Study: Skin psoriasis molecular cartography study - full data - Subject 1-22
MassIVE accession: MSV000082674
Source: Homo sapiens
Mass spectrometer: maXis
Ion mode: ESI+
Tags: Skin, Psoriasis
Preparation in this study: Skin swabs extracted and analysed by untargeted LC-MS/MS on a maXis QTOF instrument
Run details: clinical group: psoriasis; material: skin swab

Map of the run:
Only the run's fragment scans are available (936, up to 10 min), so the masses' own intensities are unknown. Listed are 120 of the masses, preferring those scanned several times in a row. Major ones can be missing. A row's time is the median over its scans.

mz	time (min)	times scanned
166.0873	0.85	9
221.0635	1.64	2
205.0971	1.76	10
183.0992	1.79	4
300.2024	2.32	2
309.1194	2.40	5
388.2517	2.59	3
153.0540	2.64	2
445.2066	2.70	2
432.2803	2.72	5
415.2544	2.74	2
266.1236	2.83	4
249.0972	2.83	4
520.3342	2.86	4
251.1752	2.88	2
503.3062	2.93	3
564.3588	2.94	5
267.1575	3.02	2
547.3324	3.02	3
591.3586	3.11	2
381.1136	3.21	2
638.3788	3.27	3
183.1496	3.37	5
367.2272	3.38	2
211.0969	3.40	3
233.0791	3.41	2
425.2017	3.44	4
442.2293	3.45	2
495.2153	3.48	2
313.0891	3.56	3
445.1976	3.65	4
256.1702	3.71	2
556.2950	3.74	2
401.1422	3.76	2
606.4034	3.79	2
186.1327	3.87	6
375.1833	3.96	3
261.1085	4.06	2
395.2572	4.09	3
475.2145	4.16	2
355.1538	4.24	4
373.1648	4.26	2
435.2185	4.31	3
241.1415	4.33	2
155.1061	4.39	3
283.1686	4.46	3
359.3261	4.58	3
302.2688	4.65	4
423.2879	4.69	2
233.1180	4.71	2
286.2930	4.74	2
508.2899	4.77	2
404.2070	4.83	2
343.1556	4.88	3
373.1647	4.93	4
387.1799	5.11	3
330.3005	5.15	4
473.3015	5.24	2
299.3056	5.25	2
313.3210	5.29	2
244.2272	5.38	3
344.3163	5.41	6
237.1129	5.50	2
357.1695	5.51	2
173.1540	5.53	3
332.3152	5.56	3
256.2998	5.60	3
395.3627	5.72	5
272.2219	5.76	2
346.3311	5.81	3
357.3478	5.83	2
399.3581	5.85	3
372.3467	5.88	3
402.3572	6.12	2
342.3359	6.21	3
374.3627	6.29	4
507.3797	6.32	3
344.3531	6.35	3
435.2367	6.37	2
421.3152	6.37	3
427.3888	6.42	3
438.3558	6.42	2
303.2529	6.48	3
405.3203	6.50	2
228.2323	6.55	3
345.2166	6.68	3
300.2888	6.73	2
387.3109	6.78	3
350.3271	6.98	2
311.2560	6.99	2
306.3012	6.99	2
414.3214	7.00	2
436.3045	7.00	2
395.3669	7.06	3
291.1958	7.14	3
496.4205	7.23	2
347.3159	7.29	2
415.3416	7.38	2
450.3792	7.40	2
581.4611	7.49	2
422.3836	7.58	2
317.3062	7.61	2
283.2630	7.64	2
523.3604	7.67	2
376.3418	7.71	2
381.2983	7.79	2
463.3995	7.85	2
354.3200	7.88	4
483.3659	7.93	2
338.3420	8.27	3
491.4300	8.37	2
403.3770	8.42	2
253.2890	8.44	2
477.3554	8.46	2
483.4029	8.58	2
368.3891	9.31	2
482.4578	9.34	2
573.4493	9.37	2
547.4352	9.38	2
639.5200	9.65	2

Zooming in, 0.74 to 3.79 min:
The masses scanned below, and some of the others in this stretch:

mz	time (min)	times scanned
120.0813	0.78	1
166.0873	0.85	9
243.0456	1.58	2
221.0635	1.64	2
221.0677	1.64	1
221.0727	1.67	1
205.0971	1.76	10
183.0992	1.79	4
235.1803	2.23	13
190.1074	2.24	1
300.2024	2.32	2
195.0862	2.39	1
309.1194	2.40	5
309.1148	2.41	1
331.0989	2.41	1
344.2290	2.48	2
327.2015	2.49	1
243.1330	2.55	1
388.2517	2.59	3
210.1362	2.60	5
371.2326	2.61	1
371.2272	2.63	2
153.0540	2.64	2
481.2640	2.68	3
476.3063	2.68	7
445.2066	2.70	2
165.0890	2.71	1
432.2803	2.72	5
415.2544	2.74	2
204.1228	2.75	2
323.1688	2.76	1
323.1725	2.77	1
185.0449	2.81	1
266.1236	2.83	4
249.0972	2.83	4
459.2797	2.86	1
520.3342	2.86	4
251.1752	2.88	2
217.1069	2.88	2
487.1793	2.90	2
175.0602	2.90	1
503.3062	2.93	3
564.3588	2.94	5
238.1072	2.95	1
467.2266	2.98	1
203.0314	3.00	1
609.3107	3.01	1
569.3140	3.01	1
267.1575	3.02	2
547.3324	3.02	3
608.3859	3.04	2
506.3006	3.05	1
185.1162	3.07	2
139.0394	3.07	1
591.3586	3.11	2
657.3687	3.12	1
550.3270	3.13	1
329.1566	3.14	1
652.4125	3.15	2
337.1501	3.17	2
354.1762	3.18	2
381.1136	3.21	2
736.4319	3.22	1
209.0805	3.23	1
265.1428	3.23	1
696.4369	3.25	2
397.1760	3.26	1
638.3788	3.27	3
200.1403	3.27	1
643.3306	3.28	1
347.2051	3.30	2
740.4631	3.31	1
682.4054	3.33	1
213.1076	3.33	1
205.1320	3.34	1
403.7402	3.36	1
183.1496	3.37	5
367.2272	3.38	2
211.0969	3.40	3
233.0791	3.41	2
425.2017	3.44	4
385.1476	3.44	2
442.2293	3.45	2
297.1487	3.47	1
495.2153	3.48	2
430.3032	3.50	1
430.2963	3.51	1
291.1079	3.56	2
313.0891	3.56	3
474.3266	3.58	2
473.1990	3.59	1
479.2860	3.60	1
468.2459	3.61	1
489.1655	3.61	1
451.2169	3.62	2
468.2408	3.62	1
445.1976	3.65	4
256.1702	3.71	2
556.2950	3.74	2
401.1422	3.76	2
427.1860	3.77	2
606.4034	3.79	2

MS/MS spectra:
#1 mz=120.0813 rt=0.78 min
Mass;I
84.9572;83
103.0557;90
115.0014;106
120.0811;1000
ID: Precursor loses NH3 to 103.0557. Ion formula probably C8H10N+. This scan alone may not settle the call.

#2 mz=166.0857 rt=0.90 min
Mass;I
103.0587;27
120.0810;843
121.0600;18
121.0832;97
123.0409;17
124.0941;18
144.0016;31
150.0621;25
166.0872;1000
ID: Precursor loses CH2O2 to 120.0810. Ion C9H12NO2+, likely [M+H]+ of C9H11NO2; structure open. This scan alone may not settle the call. Confidence 0.82.
Candidates, with the chance of each:
- 0.15 Cinnamic acid, O=C(O)C=Cc1ccccc1 as [M+NH4]+
- 0.07 Phenylalanine, NC(Cc1ccccc1)C(=O)O as [M+H]+
- 0.78 not listed

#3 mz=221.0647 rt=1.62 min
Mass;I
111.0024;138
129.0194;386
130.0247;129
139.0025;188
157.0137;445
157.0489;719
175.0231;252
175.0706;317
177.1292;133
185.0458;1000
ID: Precursor loses C2H6O to 175.0231, CH2O2 + H2O to 157.0489. Ion C8H13O7+, likely [M+H]+ of C8H12O7; structure open. This scan alone may not settle the call. Confidence 0.83.

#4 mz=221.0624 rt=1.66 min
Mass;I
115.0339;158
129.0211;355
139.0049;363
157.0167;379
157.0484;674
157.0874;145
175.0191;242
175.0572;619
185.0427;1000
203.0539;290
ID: Precursor loses 2 H2O to 185.0427, CH2O2 to 175.0572.

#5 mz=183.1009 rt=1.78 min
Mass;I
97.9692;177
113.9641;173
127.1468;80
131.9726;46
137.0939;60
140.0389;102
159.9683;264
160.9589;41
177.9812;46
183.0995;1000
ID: Likely inorganic or metal-containing ion. Confidence 0.80.

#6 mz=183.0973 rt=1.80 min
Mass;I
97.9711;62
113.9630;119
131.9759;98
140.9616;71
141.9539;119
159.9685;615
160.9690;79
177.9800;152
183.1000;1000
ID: Likely inorganic or metal-containing ion. Confidence 0.80.

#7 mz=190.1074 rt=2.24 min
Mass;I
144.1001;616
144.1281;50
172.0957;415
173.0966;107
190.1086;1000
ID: The ion is C8H16NO4+. This scan alone may not settle the call.

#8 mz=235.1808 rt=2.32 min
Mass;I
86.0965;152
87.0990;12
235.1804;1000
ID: Ion C14H23N2O+, likely [M+H]+ of C14H22N2O; structure open. Confidence 0.98.

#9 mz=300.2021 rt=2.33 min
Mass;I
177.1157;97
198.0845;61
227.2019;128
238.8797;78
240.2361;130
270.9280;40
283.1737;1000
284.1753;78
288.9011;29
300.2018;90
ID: Ion formula probably C12H30NO7+. This ion alone may not settle the call. Confidence 0.74.

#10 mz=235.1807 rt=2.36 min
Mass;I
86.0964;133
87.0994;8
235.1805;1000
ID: Ion C14H23N2O+, likely [M+H]+ of C14H22N2O; structure open. Confidence 0.99.

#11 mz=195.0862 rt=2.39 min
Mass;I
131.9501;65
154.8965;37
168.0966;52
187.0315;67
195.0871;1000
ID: Ion formula probably C7H15O6+.

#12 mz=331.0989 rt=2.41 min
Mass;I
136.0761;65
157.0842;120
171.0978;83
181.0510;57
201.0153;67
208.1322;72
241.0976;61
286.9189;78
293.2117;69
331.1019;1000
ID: The ion is C12H20NaO9+. This ion alone may not settle the call.

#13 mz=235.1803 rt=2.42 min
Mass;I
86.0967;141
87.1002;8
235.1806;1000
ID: Ion C14H23N2O+, likely [M+H]+ of C14H22N2O; structure open. Confidence 0.99.

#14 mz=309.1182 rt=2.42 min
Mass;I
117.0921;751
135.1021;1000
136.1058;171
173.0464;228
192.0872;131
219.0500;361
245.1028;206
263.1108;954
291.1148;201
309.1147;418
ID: Precursor loses CH2O2 + H2O to 245.1028. Low-mass fragments fit 135.1021 C6H15O3+, 117.0921 C6H13O2+.

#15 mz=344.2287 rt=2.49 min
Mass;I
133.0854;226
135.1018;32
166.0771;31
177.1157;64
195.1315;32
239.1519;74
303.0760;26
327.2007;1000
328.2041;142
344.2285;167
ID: Fragment formulas: 327.2007 C14H31O8+, 133.0854 C6H13O3+. C14H30O8, seen as [M+NH4]+; assigned to heptaethylene glycol, OCCOCCOCCOCCOCCOCCOCCO. Confidence 0.94. Class: Organooxygen compounds.
Candidates for C14H30O8 [M+NH4]+, with the chance of each:
- 0.94 heptaethylene glycol, OCCOCCOCCOCCOCCOCCOCCO
- 0.06 not listed

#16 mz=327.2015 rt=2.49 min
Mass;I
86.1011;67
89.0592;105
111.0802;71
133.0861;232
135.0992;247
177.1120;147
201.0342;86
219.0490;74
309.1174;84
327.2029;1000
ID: Comes out with scan 15, and together they fit one molecule, C14H30O8, as [M+NH4]+ there and [M+H]+ here. The ion is then C14H31O8+.

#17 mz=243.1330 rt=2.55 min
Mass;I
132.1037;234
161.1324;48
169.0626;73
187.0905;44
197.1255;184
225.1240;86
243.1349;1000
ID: Precursor loses H2O to 225.1240. Ion formula probably C11H19N2O4+. This scan alone may not settle the call.

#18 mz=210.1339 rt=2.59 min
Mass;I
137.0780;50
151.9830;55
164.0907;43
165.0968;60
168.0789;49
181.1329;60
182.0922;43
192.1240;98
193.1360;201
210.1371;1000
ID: Precursor loses H2O to 192.1240. Ion formula probably C9H16N5O+.

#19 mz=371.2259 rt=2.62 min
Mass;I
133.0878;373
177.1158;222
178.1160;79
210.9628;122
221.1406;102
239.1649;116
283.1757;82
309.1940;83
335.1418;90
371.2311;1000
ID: The ion is C16H35O9+. This scan alone may not settle the call.

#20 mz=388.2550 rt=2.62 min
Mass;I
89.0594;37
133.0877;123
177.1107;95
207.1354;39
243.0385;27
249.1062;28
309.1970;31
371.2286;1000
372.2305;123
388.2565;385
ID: Precursor loses NH3 to 371.2286. Likely Octaethylene glycol, OCCOCCOCCOCCOCCOCCOCCOCCO (C16H34O9, [M+NH4]+). Confidence 0.85. Class: Organooxygen compounds. This scan alone may not settle the call.
Candidates for C16H34O9 [M+NH4]+, with the chance of each:
- 0.85 Octaethylene glycol, OCCOCCOCCOCCOCCOCCOCCOCCO
- 0.15 not listed

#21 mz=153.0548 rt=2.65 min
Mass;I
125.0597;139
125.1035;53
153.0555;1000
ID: Precursor loses CO to 125.0597. Ion C8H9O3+, likely [M+H]+ of C8H8O3; structure open. This scan alone may not settle the call. Confidence 0.79.
Candidates for C8H8O3 [M+H]+, with the chance of each:
- 0.11 3-(2-methylidene-5-oxofuran-3-yl)propanal, C=C1OC(=O)C=C1CCC=O
- 0.05 4-ethylcyclohex-4-ene-1,2,3-trione, CCC1=CCC(=O)C(=O)C1=O
- 0.03 2-Hydroxy-5-methoxybenzaldehyde, COc1ccc(O)c(C=O)c1
- 0.81 not listed

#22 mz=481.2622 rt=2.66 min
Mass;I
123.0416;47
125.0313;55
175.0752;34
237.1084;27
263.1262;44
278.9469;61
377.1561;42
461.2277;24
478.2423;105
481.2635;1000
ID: Ion formula probably C20H42NaO11+. This ion alone may not settle the call.

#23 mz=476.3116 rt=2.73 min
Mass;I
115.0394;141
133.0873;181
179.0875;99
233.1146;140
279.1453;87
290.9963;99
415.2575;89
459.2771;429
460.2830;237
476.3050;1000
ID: Low-mass fragments fit 115.0394 C5H7O3+. Tentative formulas, best first: C26H42N3O5+, score 0.09.

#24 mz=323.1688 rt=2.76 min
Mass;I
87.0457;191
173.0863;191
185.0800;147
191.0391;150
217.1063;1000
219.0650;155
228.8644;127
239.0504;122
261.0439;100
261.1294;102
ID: Ion formula probably C14H27O8+. This scan alone may not settle the call.

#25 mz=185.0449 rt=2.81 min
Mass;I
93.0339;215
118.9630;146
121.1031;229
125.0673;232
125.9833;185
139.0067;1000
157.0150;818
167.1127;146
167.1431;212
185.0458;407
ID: Precursor loses C2H4 to 157.0150. The ion is C8H9O5+. This scan alone may not settle the call. Some main peaks are unassigned, so the spectrum may be mixed.

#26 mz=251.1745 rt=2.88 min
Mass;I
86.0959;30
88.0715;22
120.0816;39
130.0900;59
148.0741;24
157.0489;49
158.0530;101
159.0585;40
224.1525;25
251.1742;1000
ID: Ion formula probably C14H23N2O2+. This scan alone may not settle the call.

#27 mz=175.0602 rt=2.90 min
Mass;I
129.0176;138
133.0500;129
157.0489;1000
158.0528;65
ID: Precursor loses H2O to 157.0489, C2H2O to 133.0500, C2H6O to 129.0176. Assigned product ions: 157.0489 C7H9O4+, 133.0500 C5H9O4+, 129.0176 C5H5O4+. Ion C7H11O5+, likely [M+H]+ of C7H10O5; structure open. Confidence 0.88.

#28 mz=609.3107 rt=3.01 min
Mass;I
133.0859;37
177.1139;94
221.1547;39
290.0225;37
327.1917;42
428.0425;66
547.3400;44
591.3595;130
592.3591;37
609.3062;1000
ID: Ion formula probably C26H50NaO14+. This ion alone may not settle the call.

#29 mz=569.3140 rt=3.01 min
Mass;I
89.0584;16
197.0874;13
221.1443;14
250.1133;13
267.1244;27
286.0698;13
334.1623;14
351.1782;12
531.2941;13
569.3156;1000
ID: The ion is C24H50NaO13+. This ion alone may not settle the call.

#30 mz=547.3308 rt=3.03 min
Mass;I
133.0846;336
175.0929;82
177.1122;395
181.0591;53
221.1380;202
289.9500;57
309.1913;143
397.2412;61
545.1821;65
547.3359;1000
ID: Peaks explained: 397.2412 C18H37O9+, 309.1913 C14H29O7+, 221.1380 C10H21O5+, 177.1122 C8H17O4+. Likely dodecaethylene glycol, OCCOCCOCCOCCOCCOCCOCCOCCOCCOCCOCCOCCO (C24H50O13, [M+H]+). Confidence 0.79. Class: Organooxygen compounds.
Candidates for C24H50O13 [M+H]+, with the chance of each:
- 0.79 dodecaethylene glycol, OCCOCCOCCOCCOCCOCCOCCOCCOCCOCCOCCOCCO
- 0.11 OCCOCCOCCOCCOCCOCCCCOCCOCCOCCOCCOCCOO
- 0.10 not listed

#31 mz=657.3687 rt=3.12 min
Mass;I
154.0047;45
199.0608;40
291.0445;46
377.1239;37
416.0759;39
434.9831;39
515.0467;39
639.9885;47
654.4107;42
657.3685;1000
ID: Ion formula probably C28H58NaO15+. This ion alone may not settle the call.

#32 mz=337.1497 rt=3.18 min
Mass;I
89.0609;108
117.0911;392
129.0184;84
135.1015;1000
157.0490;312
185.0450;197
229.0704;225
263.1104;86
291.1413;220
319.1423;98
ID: Fragment formulas: 135.1015 C6H15O3+, 117.0911 C6H13O2+. Tentatively CCOCCOCCOC(=O)CC(O)(CC(=O)OCC)C(=O)O (C14H24O9, [M+H]+). Confidence 0.69.
Candidates for C14H24O9 [M+H]+, with the chance of each:
- 0.69 CCOCCOCCOC(=O)CC(O)(CC(=O)OCC)C(=O)O
- 0.31 not listed

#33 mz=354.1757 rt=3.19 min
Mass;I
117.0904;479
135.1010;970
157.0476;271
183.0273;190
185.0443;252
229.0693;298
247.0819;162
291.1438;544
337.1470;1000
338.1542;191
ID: Elutes with scan 32, and together they fit one molecule, C14H24O9, as [M+H]+ there and [M+NH4]+ here. That would make the ion C14H28NO9+.

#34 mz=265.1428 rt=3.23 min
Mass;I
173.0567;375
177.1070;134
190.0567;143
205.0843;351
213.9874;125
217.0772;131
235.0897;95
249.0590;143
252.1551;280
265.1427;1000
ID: Ion formula probably C15H21O4+.

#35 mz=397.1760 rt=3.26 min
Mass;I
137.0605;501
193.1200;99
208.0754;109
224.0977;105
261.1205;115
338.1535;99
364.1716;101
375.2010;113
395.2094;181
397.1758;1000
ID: Peaks explained: 208.0754 C14H10NO+, 193.1200 C7H17N2O4+, 137.0605 C8H9O2+. Ion formula probably C22H25N2O5+. Confidence 0.51.
Candidates for C22H24N2O5 [M+H]+, with the chance of each:
- 0.34 COc1ccc(-c2cc(CC3(NCc4ccc(OC)cc4O)COC3)no2)cc1
- 0.08 COc1ccc(CNC2(Cc3cc(COc4ccccc4)on3)COC2)c(O)c1
- 0.58 not listed

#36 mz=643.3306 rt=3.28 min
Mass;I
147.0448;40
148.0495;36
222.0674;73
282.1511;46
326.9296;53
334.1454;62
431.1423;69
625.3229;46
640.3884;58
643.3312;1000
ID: Precursor loses H2O to 625.3229. Ion formula probably C27H56KO14+. This ion alone may not settle the call.

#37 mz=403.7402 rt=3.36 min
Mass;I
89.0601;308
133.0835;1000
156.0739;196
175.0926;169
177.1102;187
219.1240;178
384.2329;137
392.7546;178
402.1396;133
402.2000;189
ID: Low-mass fragments fit 89.0601 C4H9O2+.

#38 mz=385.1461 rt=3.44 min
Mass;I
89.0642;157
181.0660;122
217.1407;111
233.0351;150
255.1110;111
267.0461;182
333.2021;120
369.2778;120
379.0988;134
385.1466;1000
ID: The ion is C16H26NaO9+. This ion alone may not settle the call.

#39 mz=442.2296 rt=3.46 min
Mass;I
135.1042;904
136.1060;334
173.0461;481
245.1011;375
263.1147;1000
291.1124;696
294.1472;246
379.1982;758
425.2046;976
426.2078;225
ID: Precursor loses NH3 to 425.2046.

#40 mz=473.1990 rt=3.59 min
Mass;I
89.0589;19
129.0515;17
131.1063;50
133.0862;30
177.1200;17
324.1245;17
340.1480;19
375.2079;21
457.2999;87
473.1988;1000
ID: Ion C20H34NaO11+, likely [M+Na]+ of C20H34O11; structure open. This ion alone may not settle the call. Confidence 0.92.

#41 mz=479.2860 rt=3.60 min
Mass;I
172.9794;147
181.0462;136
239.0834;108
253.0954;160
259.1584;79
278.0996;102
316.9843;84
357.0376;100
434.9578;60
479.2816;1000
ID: Ion formula probably C21H44NaO10+. This ion alone may not settle the call.

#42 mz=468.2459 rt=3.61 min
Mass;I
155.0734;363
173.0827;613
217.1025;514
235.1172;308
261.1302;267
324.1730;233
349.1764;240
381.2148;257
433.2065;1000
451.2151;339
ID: Elutes with scan 40, and the two masses fit one molecule, C20H34O11, as [M+Na]+ there and [M+NH4]+ here. The ion is then C20H38NO11+.

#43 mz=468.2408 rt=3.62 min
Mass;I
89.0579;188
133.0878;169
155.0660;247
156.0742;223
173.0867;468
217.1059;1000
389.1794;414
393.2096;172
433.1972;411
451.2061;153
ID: Comes out with scan 40, and the two masses fit one molecule, C20H34O11, as [M+Na]+ there and [M+NH4]+ here. That would make the ion C20H38NO11+.

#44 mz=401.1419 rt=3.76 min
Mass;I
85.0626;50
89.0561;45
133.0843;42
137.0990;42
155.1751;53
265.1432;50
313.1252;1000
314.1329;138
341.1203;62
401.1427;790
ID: Not annotated.

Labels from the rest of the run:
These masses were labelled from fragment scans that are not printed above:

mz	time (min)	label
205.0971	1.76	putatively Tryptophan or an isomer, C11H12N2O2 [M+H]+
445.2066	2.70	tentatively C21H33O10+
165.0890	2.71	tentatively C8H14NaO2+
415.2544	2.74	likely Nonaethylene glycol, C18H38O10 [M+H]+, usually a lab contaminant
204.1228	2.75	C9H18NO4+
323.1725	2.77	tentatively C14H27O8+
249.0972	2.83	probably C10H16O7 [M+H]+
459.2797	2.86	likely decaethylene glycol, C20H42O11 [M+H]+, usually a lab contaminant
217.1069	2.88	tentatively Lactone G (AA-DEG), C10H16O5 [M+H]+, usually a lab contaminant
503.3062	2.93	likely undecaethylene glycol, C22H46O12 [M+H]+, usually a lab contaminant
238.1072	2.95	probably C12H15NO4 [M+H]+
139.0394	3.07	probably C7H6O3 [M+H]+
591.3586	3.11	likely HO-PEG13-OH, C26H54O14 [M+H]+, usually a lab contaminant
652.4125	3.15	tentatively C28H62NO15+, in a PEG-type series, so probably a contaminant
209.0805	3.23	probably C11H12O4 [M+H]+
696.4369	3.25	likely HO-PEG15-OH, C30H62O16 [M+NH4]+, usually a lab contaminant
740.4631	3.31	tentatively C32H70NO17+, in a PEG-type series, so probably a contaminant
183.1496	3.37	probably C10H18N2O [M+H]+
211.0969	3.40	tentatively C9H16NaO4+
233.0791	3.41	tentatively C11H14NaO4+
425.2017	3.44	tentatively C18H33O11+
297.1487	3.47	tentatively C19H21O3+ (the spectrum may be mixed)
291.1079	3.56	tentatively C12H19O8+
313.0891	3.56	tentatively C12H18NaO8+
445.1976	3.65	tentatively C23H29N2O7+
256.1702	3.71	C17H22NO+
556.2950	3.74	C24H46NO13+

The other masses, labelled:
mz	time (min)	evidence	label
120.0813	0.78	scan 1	tentatively C8H10N+
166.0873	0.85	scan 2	probably C9H11NO2 [M+H]+
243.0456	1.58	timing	probably [M+Na]+ of the molecule that gives 221.0635 (C8H12O7)
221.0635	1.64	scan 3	probably C8H12O7 [M+H]+
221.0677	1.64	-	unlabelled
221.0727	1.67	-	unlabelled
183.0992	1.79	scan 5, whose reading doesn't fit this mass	unlabelled
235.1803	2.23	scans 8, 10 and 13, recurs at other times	probably C14H22N2O [M+H]+ (perhaps background, or a peak's tail)
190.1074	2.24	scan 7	probably C8H16NO4+
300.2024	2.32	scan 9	tentatively C12H30NO7+
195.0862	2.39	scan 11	tentatively C7H15O6+
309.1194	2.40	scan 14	unlabelled
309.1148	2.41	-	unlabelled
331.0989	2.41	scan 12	probably C12H20NaO9+
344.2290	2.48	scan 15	heptaethylene glycol, C14H30O8 [M+NH4]+, usually a lab contaminant
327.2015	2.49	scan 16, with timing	probably [M+H]+ of the molecule that gives 344.2290 (heptaethylene glycol), usually a lab contaminant
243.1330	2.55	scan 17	tentatively C11H19N2O4+
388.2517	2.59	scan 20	likely Octaethylene glycol, C16H34O9 [M+NH4]+, usually a lab contaminant
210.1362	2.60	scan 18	tentatively C9H16N5O+
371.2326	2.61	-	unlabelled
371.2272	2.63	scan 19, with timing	probably [M+H]+ of the molecule that gives 388.2517 (likely Octaethylene glycol), usually a lab contaminant
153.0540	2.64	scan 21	probably C8H8O3 [M+H]+
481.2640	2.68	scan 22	tentatively C20H42NaO11+
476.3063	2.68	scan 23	unlabelled
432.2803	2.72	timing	probably [M+NH4]+ of the molecule that gives 415.2544 (likely Nonaethylene glycol), usually a lab contaminant
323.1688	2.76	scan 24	tentatively C14H27O8+
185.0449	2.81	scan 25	probably C8H9O5+ (the spectrum may be mixed)
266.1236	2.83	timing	probably [M+NH4]+ of the molecule that gives 249.0972 (C10H16O7)
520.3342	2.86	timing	probably [M+NH4]+ of the molecule that gives 503.3062 (likely undecaethylene glycol), usually a lab contaminant
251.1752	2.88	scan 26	tentatively C14H23N2O2+
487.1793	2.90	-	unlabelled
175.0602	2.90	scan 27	probably C7H10O5 [M+H]+
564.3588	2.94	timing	probably [M+NH4]+ of the molecule that gives 547.3324 (likely dodecaethylene glycol), usually a lab contaminant
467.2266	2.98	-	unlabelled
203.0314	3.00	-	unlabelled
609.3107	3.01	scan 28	tentatively C26H50NaO14+
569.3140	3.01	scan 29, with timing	probably [M+Na]+ of the molecule that gives 547.3324 (likely dodecaethylene glycol), usually a lab contaminant
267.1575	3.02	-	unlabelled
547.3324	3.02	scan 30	likely dodecaethylene glycol, C24H50O13 [M+H]+, usually a lab contaminant
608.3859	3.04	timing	probably [M+NH4]+ of the molecule that gives 591.3586 (likely HO-PEG13-OH), usually a lab contaminant
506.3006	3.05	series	probably an ethoxylated polymer, one of a series with steps of C2H4O
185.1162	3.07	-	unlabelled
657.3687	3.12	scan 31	tentatively C28H58NaO15+
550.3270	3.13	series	probably an ethoxylated polymer, one of a series with steps of C2H4O
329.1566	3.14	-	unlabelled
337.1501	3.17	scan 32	tentatively CCOCCOCCOC(=O)CC(O)(CC(=O)OCC)C(=O)O, C14H24O9 [M+H]+
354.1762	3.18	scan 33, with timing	probably [M+NH4]+ of the molecule that gives 337.1501 (tentatively CCOCCOCCOC(=O)CC(O)(CC(=O)OCC)C(=O)O)
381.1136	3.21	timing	probably [M+2Na-H]+ of the molecule that gives 337.1501 (tentatively CCOCCOCCOC(=O)CC(O)(CC(=O)OCC)C(=O)O)
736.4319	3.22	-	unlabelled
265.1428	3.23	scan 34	tentatively C15H21O4+
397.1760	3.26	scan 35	tentatively C22H25N2O5+
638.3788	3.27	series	probably an ethoxylated polymer, one of a series with steps of C2H4O
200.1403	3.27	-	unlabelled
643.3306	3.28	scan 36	tentatively C27H56KO14+
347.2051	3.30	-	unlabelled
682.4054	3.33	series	probably an ethoxylated polymer, one of a series with steps of C2H4O
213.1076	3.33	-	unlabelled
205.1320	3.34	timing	probably [M+Na]+ of the molecule that gives 183.1496 (C10H18N2O)
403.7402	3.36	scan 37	unlabelled
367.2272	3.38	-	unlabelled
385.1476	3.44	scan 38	probably C16H26NaO9+
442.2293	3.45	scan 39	unlabelled
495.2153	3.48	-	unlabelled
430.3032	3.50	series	probably an ethoxylated polymer, one of a series with steps of C2H4O
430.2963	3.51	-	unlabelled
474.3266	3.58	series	probably an ethoxylated polymer, one of a series with steps of C2H4O
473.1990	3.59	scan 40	probably C20H34O11 [M+Na]+
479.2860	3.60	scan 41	tentatively C21H44NaO10+
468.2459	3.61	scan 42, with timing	probably [M+NH4]+ of the molecule that gives 473.1990 (C20H34O11)
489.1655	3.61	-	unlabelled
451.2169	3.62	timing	probably [M+H]+ of the molecule that gives 473.1990 (C20H34O11)
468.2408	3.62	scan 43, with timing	probably [M+NH4]+ of the molecule that gives 473.1990 (C20H34O11)
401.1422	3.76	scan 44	unlabelled
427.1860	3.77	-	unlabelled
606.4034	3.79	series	probably an ethoxylated polymer, one of a series with steps of C2H4O

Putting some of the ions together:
- At 1.64 min, 2 masses probably come from one molecule, C8H12O7: 221.0635 [M+H]+ and 243.0456 [M+Na]+.
- At 2.48 min, 2 masses probably come from one molecule, heptaethylene glycol (C14H30O8), usually a lab contaminant: 344.2290 [M+NH4]+ and 327.2015 [M+H]+.
- At 2.59 min, 2 masses probably come from one molecule, likely Octaethylene glycol (C16H34O9), usually a lab contaminant: 388.2517 [M+NH4]+ and 371.2272 [M+H]+.
- At 2.74 min, 2 masses probably come from one molecule, likely Nonaethylene glycol (C18H38O10), usually a lab contaminant: 415.2544 [M+H]+ and 432.2803 [M+NH4]+.
- At 2.83 min, 2 masses probably come from one molecule, C10H16O7: 249.0972 [M+H]+ and 266.1236 [M+NH4]+.
- At 2.93 min, 2 masses probably come from one molecule, likely undecaethylene glycol (C22H46O12), usually a lab contaminant: 503.3062 [M+H]+ and 520.3342 [M+NH4]+.
- At 3.02 min, 3 masses probably come from one molecule, likely dodecaethylene glycol (C24H50O13), usually a lab contaminant: 547.3324 [M+H]+, 569.3140 [M+Na]+ and 564.3588 [M+NH4]+.
- At 3.11 min, 2 masses probably come from one molecule, likely HO-PEG13-OH (C26H54O14), usually a lab contaminant: 591.3586 [M+H]+ and 608.3859 [M+NH4]+.
- At 3.17 min, 3 masses probably come from one molecule, tentatively CCOCCOCCOC(=O)CC(O)(CC(=O)OCC)C(=O)O (C14H24O9): 337.1501 [M+H]+, 354.1762 [M+NH4]+ and 381.1136 [M+2Na-H]+.
- At 3.37 min, 2 masses probably come from one molecule, C10H18N2O: 183.1496 [M+H]+ and 205.1320 [M+Na]+.
- At 3.59 min, 4 masses probably come from one molecule, C20H34O11: 473.1990 [M+Na]+, 451.2169 [M+H]+, 468.2408 [M+NH4]+ and 468.2459 [M+NH4]+.